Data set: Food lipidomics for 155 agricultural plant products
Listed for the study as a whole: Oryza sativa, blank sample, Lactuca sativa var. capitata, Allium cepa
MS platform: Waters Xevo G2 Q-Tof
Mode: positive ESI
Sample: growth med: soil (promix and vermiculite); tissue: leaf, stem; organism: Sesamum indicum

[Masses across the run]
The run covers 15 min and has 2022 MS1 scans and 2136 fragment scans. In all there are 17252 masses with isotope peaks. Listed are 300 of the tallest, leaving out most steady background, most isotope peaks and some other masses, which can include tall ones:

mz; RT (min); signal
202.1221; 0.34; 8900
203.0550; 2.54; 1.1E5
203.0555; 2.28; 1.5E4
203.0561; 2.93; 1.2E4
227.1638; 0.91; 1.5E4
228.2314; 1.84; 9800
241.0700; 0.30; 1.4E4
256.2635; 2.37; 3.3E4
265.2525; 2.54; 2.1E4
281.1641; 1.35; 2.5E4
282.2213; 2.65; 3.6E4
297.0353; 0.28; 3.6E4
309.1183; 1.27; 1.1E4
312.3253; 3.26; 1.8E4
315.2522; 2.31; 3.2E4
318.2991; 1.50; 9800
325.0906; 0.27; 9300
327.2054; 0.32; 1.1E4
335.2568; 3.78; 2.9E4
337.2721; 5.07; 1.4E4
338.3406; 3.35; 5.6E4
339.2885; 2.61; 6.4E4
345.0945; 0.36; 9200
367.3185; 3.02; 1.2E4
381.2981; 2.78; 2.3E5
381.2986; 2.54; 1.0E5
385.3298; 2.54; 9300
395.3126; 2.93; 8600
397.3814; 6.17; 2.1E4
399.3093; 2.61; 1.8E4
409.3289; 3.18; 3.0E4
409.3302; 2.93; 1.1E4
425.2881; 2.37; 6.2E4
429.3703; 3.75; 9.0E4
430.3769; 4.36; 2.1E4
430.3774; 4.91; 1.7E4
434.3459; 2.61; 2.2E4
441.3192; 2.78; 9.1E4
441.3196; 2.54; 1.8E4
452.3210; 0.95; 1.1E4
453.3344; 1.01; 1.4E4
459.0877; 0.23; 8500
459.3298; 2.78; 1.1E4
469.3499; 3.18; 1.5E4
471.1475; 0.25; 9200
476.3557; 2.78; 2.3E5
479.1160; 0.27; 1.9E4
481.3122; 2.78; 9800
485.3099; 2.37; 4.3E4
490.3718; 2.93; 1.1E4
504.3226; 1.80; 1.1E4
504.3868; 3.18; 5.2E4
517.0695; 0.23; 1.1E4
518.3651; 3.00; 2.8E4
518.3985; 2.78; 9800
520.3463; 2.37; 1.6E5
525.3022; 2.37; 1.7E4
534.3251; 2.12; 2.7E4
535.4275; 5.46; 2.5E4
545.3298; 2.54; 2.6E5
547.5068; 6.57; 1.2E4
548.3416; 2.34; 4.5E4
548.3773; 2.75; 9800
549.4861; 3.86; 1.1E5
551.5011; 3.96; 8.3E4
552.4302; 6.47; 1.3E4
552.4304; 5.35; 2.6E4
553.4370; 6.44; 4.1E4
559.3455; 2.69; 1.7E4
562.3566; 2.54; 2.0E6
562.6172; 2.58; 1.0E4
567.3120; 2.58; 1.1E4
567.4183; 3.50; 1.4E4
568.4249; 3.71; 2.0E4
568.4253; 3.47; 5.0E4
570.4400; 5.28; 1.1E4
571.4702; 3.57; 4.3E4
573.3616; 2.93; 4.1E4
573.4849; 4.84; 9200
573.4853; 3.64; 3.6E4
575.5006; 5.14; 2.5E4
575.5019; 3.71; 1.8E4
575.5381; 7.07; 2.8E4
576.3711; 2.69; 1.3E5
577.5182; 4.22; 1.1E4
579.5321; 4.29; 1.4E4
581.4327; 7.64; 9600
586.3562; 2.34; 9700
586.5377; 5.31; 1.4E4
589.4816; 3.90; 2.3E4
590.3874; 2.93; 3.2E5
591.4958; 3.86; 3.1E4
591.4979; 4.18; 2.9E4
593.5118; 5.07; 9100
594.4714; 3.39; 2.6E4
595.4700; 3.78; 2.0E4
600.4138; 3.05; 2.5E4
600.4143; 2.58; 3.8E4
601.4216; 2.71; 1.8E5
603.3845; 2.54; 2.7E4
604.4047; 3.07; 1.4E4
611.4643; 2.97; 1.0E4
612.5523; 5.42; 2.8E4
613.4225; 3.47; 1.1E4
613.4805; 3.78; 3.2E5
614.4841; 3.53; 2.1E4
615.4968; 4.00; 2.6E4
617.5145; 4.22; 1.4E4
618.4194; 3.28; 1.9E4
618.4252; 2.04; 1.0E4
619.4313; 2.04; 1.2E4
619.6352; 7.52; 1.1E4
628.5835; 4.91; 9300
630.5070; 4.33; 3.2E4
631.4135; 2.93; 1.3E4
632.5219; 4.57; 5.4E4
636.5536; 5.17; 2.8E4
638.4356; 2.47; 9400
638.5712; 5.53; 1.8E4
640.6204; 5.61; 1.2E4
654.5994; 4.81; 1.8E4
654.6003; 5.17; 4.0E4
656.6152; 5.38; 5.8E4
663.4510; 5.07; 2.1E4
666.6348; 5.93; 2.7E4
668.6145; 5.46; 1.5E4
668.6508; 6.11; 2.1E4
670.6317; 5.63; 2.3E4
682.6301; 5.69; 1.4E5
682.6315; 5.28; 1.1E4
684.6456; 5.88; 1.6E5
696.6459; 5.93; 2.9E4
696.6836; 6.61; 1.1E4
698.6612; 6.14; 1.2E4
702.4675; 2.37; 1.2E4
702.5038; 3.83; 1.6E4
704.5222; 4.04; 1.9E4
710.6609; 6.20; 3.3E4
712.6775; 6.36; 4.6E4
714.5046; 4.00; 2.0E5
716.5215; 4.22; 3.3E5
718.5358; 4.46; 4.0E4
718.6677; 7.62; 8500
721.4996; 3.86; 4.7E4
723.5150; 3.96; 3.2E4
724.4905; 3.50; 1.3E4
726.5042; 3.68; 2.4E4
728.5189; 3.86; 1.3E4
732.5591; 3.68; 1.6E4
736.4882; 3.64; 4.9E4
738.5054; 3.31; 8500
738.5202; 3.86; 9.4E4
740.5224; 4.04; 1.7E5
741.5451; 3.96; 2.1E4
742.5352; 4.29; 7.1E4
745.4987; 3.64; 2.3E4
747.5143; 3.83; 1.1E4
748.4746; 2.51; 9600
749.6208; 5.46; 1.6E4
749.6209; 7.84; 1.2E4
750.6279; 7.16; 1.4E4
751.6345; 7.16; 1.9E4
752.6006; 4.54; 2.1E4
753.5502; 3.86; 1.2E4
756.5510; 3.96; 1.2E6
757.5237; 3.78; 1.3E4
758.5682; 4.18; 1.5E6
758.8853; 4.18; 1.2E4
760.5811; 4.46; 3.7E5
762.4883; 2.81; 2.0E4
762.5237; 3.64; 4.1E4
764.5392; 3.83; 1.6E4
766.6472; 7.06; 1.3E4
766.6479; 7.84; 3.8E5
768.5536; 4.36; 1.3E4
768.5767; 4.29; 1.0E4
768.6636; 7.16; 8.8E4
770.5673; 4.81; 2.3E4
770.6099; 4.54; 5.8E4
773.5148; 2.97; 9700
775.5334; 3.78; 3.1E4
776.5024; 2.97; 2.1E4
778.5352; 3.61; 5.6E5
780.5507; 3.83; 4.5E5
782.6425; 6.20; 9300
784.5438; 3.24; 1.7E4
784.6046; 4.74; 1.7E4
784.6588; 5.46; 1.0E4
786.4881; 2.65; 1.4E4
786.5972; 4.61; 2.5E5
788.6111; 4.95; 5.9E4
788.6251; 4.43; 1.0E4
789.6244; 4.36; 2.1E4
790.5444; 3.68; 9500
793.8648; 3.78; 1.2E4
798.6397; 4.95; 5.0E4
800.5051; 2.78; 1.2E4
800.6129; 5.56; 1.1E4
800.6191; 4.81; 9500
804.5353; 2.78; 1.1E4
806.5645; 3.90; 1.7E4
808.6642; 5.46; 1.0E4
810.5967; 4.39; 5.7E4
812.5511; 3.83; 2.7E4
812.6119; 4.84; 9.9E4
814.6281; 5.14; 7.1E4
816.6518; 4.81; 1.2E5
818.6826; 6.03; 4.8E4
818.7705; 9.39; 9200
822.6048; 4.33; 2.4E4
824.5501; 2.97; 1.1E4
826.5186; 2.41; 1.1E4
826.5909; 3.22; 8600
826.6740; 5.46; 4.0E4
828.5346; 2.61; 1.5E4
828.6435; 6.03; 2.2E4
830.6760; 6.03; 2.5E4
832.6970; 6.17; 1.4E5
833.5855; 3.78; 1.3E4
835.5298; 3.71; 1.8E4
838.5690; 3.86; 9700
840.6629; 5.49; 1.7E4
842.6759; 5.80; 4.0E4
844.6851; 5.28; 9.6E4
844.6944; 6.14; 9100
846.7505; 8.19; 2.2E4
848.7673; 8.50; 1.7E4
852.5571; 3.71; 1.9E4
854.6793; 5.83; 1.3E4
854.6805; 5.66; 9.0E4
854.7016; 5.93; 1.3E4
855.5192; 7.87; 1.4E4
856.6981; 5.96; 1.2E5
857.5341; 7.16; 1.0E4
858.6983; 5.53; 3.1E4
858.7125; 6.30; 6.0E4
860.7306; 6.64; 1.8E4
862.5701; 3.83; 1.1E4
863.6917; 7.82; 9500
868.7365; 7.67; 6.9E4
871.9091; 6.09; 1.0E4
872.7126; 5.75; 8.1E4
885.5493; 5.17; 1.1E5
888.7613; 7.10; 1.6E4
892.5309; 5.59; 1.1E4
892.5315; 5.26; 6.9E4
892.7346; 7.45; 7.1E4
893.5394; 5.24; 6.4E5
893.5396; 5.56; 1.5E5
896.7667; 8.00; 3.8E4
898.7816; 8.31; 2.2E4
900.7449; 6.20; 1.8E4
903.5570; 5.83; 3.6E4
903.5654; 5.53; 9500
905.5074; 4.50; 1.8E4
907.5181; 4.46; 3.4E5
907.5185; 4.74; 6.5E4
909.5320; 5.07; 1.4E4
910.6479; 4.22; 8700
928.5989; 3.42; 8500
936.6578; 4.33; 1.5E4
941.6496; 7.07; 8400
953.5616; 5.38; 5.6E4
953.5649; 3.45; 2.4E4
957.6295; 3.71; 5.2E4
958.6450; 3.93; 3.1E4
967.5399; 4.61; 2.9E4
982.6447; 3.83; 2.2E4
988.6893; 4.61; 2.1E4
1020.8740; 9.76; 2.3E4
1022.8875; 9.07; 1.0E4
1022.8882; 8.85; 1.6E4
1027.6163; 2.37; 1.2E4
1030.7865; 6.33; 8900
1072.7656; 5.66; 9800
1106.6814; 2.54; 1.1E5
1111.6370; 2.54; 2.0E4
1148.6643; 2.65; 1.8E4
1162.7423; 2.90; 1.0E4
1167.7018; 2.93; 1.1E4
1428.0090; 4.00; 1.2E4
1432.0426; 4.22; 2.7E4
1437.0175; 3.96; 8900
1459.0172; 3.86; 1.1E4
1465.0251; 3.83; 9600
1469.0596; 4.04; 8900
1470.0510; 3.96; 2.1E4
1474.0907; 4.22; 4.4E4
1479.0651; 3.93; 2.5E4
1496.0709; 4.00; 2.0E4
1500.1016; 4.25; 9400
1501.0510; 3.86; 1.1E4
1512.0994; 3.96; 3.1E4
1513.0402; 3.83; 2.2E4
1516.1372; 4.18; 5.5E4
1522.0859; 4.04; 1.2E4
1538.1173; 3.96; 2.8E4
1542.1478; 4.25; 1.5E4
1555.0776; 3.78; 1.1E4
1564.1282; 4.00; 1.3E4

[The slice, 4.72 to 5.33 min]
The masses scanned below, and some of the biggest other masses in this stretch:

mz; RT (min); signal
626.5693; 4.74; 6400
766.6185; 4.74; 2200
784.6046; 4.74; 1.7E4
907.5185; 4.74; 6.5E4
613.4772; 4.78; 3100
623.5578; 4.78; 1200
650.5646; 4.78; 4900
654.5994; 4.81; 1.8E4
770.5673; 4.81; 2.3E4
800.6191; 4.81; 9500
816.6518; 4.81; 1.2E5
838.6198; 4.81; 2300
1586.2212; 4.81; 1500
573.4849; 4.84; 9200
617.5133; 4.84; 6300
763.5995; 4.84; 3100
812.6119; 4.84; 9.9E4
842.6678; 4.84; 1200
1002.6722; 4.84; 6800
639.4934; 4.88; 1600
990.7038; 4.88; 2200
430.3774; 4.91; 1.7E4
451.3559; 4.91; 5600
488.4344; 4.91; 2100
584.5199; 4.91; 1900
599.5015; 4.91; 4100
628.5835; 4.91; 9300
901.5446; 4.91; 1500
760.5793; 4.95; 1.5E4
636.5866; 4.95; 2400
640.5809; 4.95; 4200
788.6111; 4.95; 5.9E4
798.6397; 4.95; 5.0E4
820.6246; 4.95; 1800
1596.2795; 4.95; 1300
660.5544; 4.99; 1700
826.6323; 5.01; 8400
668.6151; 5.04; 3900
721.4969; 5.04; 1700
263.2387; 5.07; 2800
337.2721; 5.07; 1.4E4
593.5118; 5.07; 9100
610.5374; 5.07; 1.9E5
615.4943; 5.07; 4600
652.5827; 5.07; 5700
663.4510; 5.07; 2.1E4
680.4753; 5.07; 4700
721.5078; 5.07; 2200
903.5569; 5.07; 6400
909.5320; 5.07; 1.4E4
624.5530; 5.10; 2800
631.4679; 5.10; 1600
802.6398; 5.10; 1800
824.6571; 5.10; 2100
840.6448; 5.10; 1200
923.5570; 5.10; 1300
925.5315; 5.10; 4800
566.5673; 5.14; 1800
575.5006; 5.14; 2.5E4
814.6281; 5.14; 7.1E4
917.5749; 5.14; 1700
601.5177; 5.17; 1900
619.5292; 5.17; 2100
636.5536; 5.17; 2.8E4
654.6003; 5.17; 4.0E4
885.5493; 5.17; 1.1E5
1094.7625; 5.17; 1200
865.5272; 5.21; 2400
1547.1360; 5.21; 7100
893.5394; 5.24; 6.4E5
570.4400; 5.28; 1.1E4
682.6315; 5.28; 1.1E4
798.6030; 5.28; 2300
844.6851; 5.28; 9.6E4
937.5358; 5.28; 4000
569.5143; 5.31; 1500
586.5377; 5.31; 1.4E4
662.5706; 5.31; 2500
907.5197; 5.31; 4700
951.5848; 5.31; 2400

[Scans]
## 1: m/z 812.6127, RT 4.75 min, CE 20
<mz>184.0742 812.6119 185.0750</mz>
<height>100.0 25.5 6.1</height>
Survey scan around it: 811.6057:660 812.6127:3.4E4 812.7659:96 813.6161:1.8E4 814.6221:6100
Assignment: PC 38:3, C46H86NO8P, [M+H]+; phosphatidylcholine by its class-specific fragments.

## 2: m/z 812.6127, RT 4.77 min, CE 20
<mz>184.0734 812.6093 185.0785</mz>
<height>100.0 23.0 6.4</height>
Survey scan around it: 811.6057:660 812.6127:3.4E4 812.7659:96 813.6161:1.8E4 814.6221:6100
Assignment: C46H87NO8P+; most likely C46H86NO8P as [M+H]+. No structure assigned. Likely class: Glycerophospholipids.
Peak formulas, by exact mass: 812.6093 = C46H87NO8P+ (precursor); 184.0734 = C5H15NO4P+

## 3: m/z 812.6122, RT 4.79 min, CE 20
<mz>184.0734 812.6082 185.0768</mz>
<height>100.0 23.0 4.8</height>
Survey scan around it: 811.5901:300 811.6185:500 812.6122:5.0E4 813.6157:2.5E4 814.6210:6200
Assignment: C46H87NO8P+; most likely C46H86NO8P as [M+H]+. No structure assigned. Likely class: Glycerophospholipids.
Peak formulas, by exact mass: 812.6082 = C46H87NO8P+ (precursor); 184.0734 = C5H15NO4P+

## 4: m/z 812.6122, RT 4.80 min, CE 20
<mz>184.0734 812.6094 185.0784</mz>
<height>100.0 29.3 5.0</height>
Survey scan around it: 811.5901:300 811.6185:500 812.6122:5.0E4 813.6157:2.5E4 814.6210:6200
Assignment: C46H87NO8P+; most likely C46H86NO8P as [M+H]+. No structure assigned. Likely class: Glycerophospholipids.
Peak formulas, by exact mass: 812.6094 = C46H87NO8P+ (precursor); 184.0734 = C5H15NO4P+

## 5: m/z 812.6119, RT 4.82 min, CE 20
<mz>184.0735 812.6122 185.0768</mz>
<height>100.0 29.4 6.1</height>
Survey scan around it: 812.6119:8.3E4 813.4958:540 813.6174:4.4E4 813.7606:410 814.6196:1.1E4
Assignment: C46H87NO8P+; most likely C46H86NO8P as [M+H]+. No structure assigned. Likely class: Glycerophospholipids.
Peak formulas, by exact mass: 812.6122 = C46H87NO8P+ (precursor); 184.0735 = C5H15NO4P+

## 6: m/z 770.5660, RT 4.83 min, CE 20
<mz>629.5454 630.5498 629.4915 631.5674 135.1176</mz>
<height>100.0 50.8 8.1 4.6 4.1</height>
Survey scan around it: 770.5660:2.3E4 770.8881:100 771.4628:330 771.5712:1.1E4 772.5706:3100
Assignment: Fragments are those of a phosphatidylethanolamine. Mass fits PE 38:3, C43H80NO8P, as [M+H]+.
Peak formulas, by exact mass: 631.5674 = C41H75O4+; 629.4915 = C36H70O6P+; 135.1176 = C10H15+

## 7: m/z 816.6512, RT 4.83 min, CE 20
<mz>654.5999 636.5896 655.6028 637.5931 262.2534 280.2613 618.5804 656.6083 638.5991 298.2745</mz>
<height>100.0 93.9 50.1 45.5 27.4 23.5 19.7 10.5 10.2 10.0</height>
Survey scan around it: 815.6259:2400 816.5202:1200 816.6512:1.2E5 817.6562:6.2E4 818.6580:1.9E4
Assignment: A weak lead: HexCer 40:1;O4, C46H89NO10, [M+H]+.
Peak formulas, by exact mass: 655.6028 = C44H79O3+; 654.5999 = C40H80NO5+; 636.5896 = C40H78NO4+; 618.5804 = C40H76NO3+; 298.2745 = C18H36NO2+; 280.2613 = C18H34NO+; 262.2534 = C18H32N+

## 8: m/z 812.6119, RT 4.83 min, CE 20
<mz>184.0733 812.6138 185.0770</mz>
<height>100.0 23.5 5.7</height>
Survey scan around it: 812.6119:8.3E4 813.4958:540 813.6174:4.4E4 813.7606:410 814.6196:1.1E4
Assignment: C46H87NO8P+; most likely C46H86NO8P as [M+H]+. No structure assigned. Likely class: Glycerophospholipids.
Peak formulas, by exact mass: 812.6138 = C46H87NO8P+ (precursor); 184.0733 = C5H15NO4P+

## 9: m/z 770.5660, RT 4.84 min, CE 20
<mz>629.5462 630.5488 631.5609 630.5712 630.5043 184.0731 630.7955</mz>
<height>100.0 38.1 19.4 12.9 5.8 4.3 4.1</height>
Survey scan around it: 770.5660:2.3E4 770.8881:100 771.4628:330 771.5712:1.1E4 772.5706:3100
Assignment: Lipid: PE 38:3 (C43H80NO8P, [M+H]+). Only the total of carbons and double bonds is known.
Peak formulas, by exact mass: 630.5043 = C39H68NO5+

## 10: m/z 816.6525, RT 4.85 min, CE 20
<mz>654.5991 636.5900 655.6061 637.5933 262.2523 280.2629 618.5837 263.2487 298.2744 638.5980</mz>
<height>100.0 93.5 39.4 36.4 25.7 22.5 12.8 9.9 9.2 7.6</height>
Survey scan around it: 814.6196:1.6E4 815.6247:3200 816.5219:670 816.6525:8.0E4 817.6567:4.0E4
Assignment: A weak lead: HexCer 40:1;O4, C46H89NO10, [M+H]+.
Peak formulas, by exact mass: 655.6061 = C44H79O3+; 654.5991 = C40H80NO5+; 636.5900 = C40H78NO4+; 618.5837 = C40H76NO3+; 298.2744 = C18H36NO2+; 280.2629 = C18H34NO+; 262.2523 = C18H32N+

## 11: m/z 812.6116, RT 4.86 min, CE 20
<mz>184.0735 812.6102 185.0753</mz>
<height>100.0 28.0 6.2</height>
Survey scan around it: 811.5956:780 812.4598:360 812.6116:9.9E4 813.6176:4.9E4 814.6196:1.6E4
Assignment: PC 38:3, C46H86NO8P, [M+H]+; phosphatidylcholine by its class-specific fragments.
Peak formulas, by exact mass: 812.6102 = C46H87NO8P+ (precursor); 184.0735 = C5H15NO4P+

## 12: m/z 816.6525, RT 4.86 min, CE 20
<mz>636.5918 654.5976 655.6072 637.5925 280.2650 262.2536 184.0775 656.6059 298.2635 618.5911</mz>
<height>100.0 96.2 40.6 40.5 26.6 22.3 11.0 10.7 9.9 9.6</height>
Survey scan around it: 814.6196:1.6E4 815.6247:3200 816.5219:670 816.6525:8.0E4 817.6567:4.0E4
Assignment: A weak lead: HexCer 40:1;O4, C46H89NO10, [M+H]+.
Peak formulas, by exact mass: 655.6072 = C44H79O3+; 654.5976 = C40H80NO5+; 636.5918 = C40H78NO4+; 618.5911 = C44H76N+; 280.2650 = C18H34NO+; 262.2536 = C18H32N+; 184.0775 = C12H10NO+

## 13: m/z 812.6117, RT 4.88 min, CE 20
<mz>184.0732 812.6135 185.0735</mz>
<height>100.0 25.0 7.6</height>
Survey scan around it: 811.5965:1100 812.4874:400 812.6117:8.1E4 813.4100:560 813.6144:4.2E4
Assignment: C46H87NO8P+; most likely C46H86NO8P as [M+H]+. No structure assigned. Likely class: Glycerophospholipids.
Peak formulas, by exact mass: 812.6135 = C46H87NO8P+ (precursor); 184.0732 = C5H15NO4P+

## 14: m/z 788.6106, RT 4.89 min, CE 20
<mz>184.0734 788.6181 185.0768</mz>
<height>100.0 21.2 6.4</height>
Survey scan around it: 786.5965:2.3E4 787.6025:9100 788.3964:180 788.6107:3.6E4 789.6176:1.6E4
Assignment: Probably PC 36:1, C44H86NO8P, as [M+H]+.
Peak formulas, by exact mass: 788.6181 = C44H87NO8P+ (precursor); 184.0734 = C5H15NO4P+

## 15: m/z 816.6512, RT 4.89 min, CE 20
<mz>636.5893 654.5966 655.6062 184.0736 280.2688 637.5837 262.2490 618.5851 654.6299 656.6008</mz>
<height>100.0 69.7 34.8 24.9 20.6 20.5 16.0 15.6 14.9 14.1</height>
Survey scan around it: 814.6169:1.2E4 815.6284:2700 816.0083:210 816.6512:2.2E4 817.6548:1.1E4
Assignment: C46H90NO10+; most likely C46H89NO10 as [M+H]+. No structure assigned. This scan alone may not settle the call.
Peak formulas, by exact mass: 655.6062 = C44H79O3+; 637.5837 = C40H77O5+; 636.5893 = C40H78NO4+; 618.5851 = C40H76NO3+

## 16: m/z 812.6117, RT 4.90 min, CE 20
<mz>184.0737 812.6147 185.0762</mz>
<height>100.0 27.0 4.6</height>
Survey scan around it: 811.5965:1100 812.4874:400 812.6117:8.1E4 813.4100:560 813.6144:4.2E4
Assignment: C46H87NO8P+; most likely C46H86NO8P as [M+H]+. No structure assigned. Likely class: Glycerophospholipids.

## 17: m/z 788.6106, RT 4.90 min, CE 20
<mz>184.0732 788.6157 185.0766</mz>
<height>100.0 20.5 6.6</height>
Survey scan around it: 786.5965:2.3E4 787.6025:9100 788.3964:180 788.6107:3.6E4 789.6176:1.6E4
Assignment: Probably PC 36:1, C44H86NO8P, as [M+H]+. This scan alone may not settle the call.
Peak formulas, by exact mass: 788.6157 = C44H87NO8P+ (precursor); 184.0732 = C5H15NO4P+

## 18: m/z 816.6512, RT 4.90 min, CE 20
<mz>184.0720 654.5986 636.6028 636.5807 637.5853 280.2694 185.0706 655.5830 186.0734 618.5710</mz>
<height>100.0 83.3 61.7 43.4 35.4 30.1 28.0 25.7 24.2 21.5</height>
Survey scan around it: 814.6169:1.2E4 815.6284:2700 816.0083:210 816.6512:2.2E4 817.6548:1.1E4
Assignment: [M+H]+ of PC 38:1, C46H90NO8P (rule-based lipid annotation). Only the total of carbons and double bonds is known.
Peak formulas, by exact mass: 654.5986 = C40H81NO3P+; 636.6028 = C44H78NO+; 184.0720 = C5H15NO4P+

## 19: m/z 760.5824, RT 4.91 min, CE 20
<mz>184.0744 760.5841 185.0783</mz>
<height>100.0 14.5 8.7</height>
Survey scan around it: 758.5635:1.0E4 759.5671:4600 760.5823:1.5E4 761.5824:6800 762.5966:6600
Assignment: C42H83NO8P+; most likely C42H82NO8P as [M+H]+. No structure assigned. Likely class: Glycerophospholipids.

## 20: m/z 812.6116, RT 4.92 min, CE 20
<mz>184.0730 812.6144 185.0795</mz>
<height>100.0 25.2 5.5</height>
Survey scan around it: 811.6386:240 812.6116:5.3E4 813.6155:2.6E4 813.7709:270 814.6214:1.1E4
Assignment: C46H87NO8P+; most likely C46H86NO8P as [M+H]+. No structure assigned. Likely class: Glycerophospholipids. This scan alone may not settle the call.
Peak formulas, by exact mass: 812.6144 = C46H87NO8P+ (precursor); 185.0795 = C9H13O4+; 184.0730 = C5H15NO4P+

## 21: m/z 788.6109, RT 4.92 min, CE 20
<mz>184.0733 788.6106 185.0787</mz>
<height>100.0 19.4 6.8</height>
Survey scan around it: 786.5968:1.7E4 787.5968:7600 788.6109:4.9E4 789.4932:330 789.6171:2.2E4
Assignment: Probably PC 36:1, C44H86NO8P, as [M+H]+. This scan alone may not settle the call.
Peak formulas, by exact mass: 788.6106 = C44H87NO8P+ (precursor); 184.0733 = C5H15NO4P+

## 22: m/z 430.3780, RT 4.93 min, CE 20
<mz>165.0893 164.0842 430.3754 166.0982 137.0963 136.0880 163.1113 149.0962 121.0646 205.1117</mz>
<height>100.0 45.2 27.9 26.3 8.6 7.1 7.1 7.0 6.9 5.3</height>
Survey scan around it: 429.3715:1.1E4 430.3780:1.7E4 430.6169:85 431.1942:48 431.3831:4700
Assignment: Tentative composition C29H49O2+. The selected precursor is its M+1 isotope peak.

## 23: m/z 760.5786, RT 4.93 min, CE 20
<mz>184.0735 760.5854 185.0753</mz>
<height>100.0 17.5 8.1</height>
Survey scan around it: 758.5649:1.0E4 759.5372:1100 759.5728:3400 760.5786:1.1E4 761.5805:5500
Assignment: C42H83NO8P+; most likely C42H82NO8P as [M+H]+. No structure assigned. Likely class: Glycerophospholipids.
Peak formulas, by exact mass: 760.5854 = C42H83NO8P+ (precursor); 184.0735 = C5H15NO4P+

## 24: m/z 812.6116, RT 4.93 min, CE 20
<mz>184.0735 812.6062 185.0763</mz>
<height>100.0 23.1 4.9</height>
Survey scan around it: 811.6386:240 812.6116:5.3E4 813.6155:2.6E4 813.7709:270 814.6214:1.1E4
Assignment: [M+H]+ of PC 38:3, C46H86NO8P.
Peak formulas, by exact mass: 184.0735 = C5H15NO4P+

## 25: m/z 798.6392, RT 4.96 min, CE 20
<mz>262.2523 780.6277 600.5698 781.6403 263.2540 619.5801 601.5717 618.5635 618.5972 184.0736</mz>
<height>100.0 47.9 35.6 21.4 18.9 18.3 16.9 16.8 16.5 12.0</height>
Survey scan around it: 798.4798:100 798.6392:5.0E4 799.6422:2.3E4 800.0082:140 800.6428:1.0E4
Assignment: A weak lead: HexCer 40:2;O3, C46H87NO9, [M+H]+.
Peak formulas, by exact mass: 780.6277 = C46H86NO8+; 619.5801 = C44H75O+; 618.5972 = C44H76N+; 600.5698 = C40H74NO2+; 262.2523 = C18H32N+

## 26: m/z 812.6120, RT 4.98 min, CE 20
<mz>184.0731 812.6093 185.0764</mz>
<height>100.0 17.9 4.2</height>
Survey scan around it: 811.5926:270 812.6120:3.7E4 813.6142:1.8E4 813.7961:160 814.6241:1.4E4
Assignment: C46H87NO8P+; most likely C46H86NO8P as [M+H]+. No structure assigned. Likely class: Glycerophospholipids.
Peak formulas, by exact mass: 812.6093 = C46H87NO8P+ (precursor); 184.0731 = C5H15NO4P+

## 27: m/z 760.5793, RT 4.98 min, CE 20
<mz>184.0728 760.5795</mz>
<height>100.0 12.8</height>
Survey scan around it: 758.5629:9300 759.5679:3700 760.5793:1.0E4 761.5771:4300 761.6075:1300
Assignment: C42H83NO8P+; most likely C42H82NO8P as [M+H]+. No structure assigned. Likely class: Glycerophospholipids.
Peak formulas, by exact mass: 760.5795 = C42H83NO8P+ (precursor); 184.0728 = C5H15NO4P+

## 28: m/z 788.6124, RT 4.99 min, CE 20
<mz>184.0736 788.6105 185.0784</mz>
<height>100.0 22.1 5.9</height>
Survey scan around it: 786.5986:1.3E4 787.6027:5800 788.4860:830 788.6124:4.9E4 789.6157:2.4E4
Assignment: Fragments are those of a phosphatidylcholine. Mass fits PC 36:1, C44H86NO8P, as [M+H]+. Sum composition; the individual chains are not resolved.

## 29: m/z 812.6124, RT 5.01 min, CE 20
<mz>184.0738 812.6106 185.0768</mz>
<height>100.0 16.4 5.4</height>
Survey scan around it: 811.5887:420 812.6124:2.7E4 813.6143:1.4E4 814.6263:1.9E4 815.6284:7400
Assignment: C46H87NO8P+; most likely C46H86NO8P as [M+H]+. No structure assigned. Likely class: Glycerophospholipids.

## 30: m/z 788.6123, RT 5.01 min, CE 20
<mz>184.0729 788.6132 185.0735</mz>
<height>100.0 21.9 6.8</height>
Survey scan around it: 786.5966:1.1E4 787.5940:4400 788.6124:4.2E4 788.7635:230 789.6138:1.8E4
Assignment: PC 36:1, C44H86NO8P, [M+H]+; phosphatidylcholine by its class-specific fragments. Only the total of carbons and double bonds is known.
Peak formulas, by exact mass: 788.6132 = C44H87NO8P+ (precursor); 184.0729 = C5H15NO4P+

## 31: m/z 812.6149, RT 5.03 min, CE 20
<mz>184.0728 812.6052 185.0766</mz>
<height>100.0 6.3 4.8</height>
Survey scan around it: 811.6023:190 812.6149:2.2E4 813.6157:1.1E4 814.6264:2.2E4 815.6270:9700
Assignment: Fragments are those of a phosphatidylcholine. Mass fits PC 38:3, C46H86NO8P, as [M+H]+. Sum composition; the individual chains are not resolved.
Peak formulas, by exact mass: 184.0728 = C5H15NO4P+

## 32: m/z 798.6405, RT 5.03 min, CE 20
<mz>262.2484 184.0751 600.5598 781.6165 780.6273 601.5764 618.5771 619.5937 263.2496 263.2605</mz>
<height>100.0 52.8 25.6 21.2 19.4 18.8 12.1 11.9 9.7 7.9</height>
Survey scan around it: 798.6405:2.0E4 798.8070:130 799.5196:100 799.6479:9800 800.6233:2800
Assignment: Level 3: PC O-38:3 | C46H88NO7P | [M+H]+.
Peak formulas, by exact mass: 781.6165 = C46H86O7P+; 780.6273 = C46H87NO6P+

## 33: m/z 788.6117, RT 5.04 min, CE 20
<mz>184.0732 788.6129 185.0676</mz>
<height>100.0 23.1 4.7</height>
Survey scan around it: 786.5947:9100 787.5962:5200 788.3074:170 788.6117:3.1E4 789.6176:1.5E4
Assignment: [M+H]+ of PC 36:1, C44H86NO8P (rule-based lipid annotation).
Peak formulas, by exact mass: 788.6129 = C44H87NO8P+ (precursor); 184.0732 = C5H15NO4P+

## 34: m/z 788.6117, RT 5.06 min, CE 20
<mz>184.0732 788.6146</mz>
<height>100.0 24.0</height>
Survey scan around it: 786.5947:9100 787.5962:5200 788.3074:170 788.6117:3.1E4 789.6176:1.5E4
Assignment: Level 3: PC 36:1 | C44H86NO8P | [M+H]+. Sum composition; the individual chains are not resolved.
Peak formulas, by exact mass: 788.6146 = C44H87NO8P+ (precursor); 184.0732 = C5H15NO4P+

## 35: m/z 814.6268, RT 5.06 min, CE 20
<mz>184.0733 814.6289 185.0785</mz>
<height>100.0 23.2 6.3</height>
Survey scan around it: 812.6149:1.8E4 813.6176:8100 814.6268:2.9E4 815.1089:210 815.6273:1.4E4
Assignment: C46H89NO8P+; most likely C46H88NO8P as [M+H]+. No structure assigned. Likely class: Glycerophospholipids.
Peak formulas, by exact mass: 814.6289 = C46H89NO8P+ (precursor); 184.0733 = C5H15NO4P+

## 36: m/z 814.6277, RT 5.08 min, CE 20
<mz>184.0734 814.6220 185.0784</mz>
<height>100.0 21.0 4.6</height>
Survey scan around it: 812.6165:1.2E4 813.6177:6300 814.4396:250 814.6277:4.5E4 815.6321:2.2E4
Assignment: C46H89NO8P+; most likely C46H88NO8P as [M+H]+. No structure assigned. Likely class: Glycerophospholipids.
Peak formulas, by exact mass: 184.0734 = C5H15NO4P+

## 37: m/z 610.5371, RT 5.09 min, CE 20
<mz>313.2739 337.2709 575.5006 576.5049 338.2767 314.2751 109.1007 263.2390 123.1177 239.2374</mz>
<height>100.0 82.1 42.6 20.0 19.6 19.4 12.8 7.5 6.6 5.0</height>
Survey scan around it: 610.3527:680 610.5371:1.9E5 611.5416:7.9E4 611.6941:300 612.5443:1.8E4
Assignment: The ion is C37H72NO5+. Likely class: Glycerolipids.
Peak formulas, by exact mass: 575.5006 = C37H67O4+; 337.2709 = C21H37O3+; 313.2739 = C19H37O3+; 263.2390 = C18H31O+; 239.2374 = C16H31O+; 123.1177 = C9H15+; 109.1007 = C8H13+

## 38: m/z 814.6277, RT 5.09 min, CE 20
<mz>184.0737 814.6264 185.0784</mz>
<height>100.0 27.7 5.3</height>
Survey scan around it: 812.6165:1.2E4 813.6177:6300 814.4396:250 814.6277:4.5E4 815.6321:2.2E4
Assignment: C46H89NO8P+; most likely C46H88NO8P as [M+H]+. No structure assigned. Likely class: Glycerophospholipids.

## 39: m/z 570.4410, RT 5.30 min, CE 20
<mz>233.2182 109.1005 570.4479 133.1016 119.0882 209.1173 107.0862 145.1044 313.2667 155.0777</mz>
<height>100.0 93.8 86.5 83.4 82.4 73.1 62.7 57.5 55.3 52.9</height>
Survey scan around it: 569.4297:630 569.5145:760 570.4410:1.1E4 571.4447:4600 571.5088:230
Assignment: Low-mass fragments fit 133.1016 C10H13+, 107.0862 C8H11+.

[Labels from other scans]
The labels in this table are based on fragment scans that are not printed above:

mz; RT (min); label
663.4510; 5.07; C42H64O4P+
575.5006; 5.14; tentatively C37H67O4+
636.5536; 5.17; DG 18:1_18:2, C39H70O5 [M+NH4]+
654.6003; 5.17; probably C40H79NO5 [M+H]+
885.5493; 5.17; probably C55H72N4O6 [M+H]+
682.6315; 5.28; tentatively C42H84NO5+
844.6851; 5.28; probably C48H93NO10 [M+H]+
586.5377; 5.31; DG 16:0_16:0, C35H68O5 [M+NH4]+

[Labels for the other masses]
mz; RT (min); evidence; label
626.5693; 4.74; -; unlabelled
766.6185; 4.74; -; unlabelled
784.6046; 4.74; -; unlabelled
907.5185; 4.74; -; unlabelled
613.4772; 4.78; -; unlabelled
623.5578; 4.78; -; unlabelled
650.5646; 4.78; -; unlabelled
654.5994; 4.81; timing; probably an in-source fragment of the molecule that gives 816.6518 (PC 38:1)
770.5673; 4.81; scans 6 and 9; PE 38:3, C43H80NO8P [M+H]+
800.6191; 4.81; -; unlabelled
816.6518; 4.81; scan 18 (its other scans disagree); PC 38:1, C46H90NO8P [M+H]+
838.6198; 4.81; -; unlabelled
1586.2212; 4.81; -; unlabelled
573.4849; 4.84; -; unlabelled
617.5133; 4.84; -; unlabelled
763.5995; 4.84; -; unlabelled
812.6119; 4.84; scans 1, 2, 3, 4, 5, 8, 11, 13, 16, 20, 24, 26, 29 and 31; PC 38:3, C46H86NO8P [M+H]+
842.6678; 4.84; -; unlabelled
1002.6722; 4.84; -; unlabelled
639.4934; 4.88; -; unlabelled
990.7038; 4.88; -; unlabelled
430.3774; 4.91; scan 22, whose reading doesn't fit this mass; unlabelled
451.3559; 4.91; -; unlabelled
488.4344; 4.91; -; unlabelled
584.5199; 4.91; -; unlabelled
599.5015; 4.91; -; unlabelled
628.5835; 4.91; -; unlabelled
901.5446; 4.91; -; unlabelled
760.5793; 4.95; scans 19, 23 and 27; probably C42H82NO8P [M+H]+
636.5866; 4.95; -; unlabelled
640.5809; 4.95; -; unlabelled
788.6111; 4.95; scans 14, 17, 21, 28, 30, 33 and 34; likely PC 36:1, C44H86NO8P [M+H]+
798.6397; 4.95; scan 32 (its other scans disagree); PC O-38:3, C46H88NO7P [M+H]+
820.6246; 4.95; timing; probably [M+Na]+ of the molecule that gives 798.6397 (PC O-38:3)
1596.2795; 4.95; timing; probably [2M+H]+ of the molecule that gives 798.6397 (PC O-38:3)
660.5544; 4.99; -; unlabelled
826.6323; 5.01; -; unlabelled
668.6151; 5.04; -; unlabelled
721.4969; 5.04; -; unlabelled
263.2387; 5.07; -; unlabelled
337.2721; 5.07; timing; probably an in-source fragment of the molecule that gives 610.5374 (C37H68O5)
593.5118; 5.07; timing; probably [M+H]+ of the molecule that gives 610.5374 (C37H68O5)
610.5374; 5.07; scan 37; C37H72NO5+, which with 593.5118, 615.4943, 631.4679 and 337.2721 fits [M+NH4]+ of C37H68O5
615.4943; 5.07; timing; probably [M+Na]+ of the molecule that gives 610.5374 (C37H68O5)
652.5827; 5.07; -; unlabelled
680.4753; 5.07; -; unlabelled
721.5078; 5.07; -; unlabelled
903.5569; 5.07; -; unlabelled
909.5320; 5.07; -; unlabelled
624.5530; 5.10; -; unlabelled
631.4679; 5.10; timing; probably [M+K]+ of the molecule that gives 610.5374 (C37H68O5)
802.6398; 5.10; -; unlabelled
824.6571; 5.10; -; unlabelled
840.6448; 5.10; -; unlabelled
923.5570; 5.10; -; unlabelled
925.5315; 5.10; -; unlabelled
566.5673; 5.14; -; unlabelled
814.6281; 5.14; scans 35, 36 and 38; probably C46H88NO8P [M+H]+
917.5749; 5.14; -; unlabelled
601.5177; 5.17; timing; probably [M+H-H2O]+ of the molecule that gives 636.5536 (DG 18:1_18:2)
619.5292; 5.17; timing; probably [M+H]+ of the molecule that gives 636.5536 (DG 18:1_18:2)
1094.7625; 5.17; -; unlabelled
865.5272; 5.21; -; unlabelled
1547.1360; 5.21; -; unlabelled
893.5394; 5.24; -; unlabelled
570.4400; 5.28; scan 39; unlabelled
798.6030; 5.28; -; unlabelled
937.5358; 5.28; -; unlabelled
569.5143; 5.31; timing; probably [M+H]+ of the molecule that gives 586.5377 (DG 16:0_16:0)
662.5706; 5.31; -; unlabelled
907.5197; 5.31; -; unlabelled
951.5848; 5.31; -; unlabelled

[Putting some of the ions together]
- At 4.81 min, 2 masses probably come from one molecule, PC 38:1 (C46H90NO8P): 816.6518 [M+H]+ and 654.5994 fragment.
- At 4.95 min, 3 masses probably come from one molecule, PC O-38:3 (C46H88NO7P): 798.6397 [M+H]+, 820.6246 [M+Na]+ and 1596.2795 [2M+H]+.
- At 5.07 min, 5 masses probably come from one molecule, C37H68O5: 610.5374 [M+NH4]+, 593.5118 [M+H]+, 615.4943 [M+Na]+, 631.4679 [M+K]+ and 337.2721 fragment.
- At 5.17 min, 3 masses probably come from one molecule, DG 18:1_18:2 (C39H70O5): 636.5536 [M+NH4]+, 619.5292 [M+H]+ and 601.5177 [M+H-H2O]+.
- At 5.31 min, 2 masses probably come from one molecule, DG 16:0_16:0 (C35H68O5): 586.5377 [M+NH4]+ and 569.5143 [M+H]+.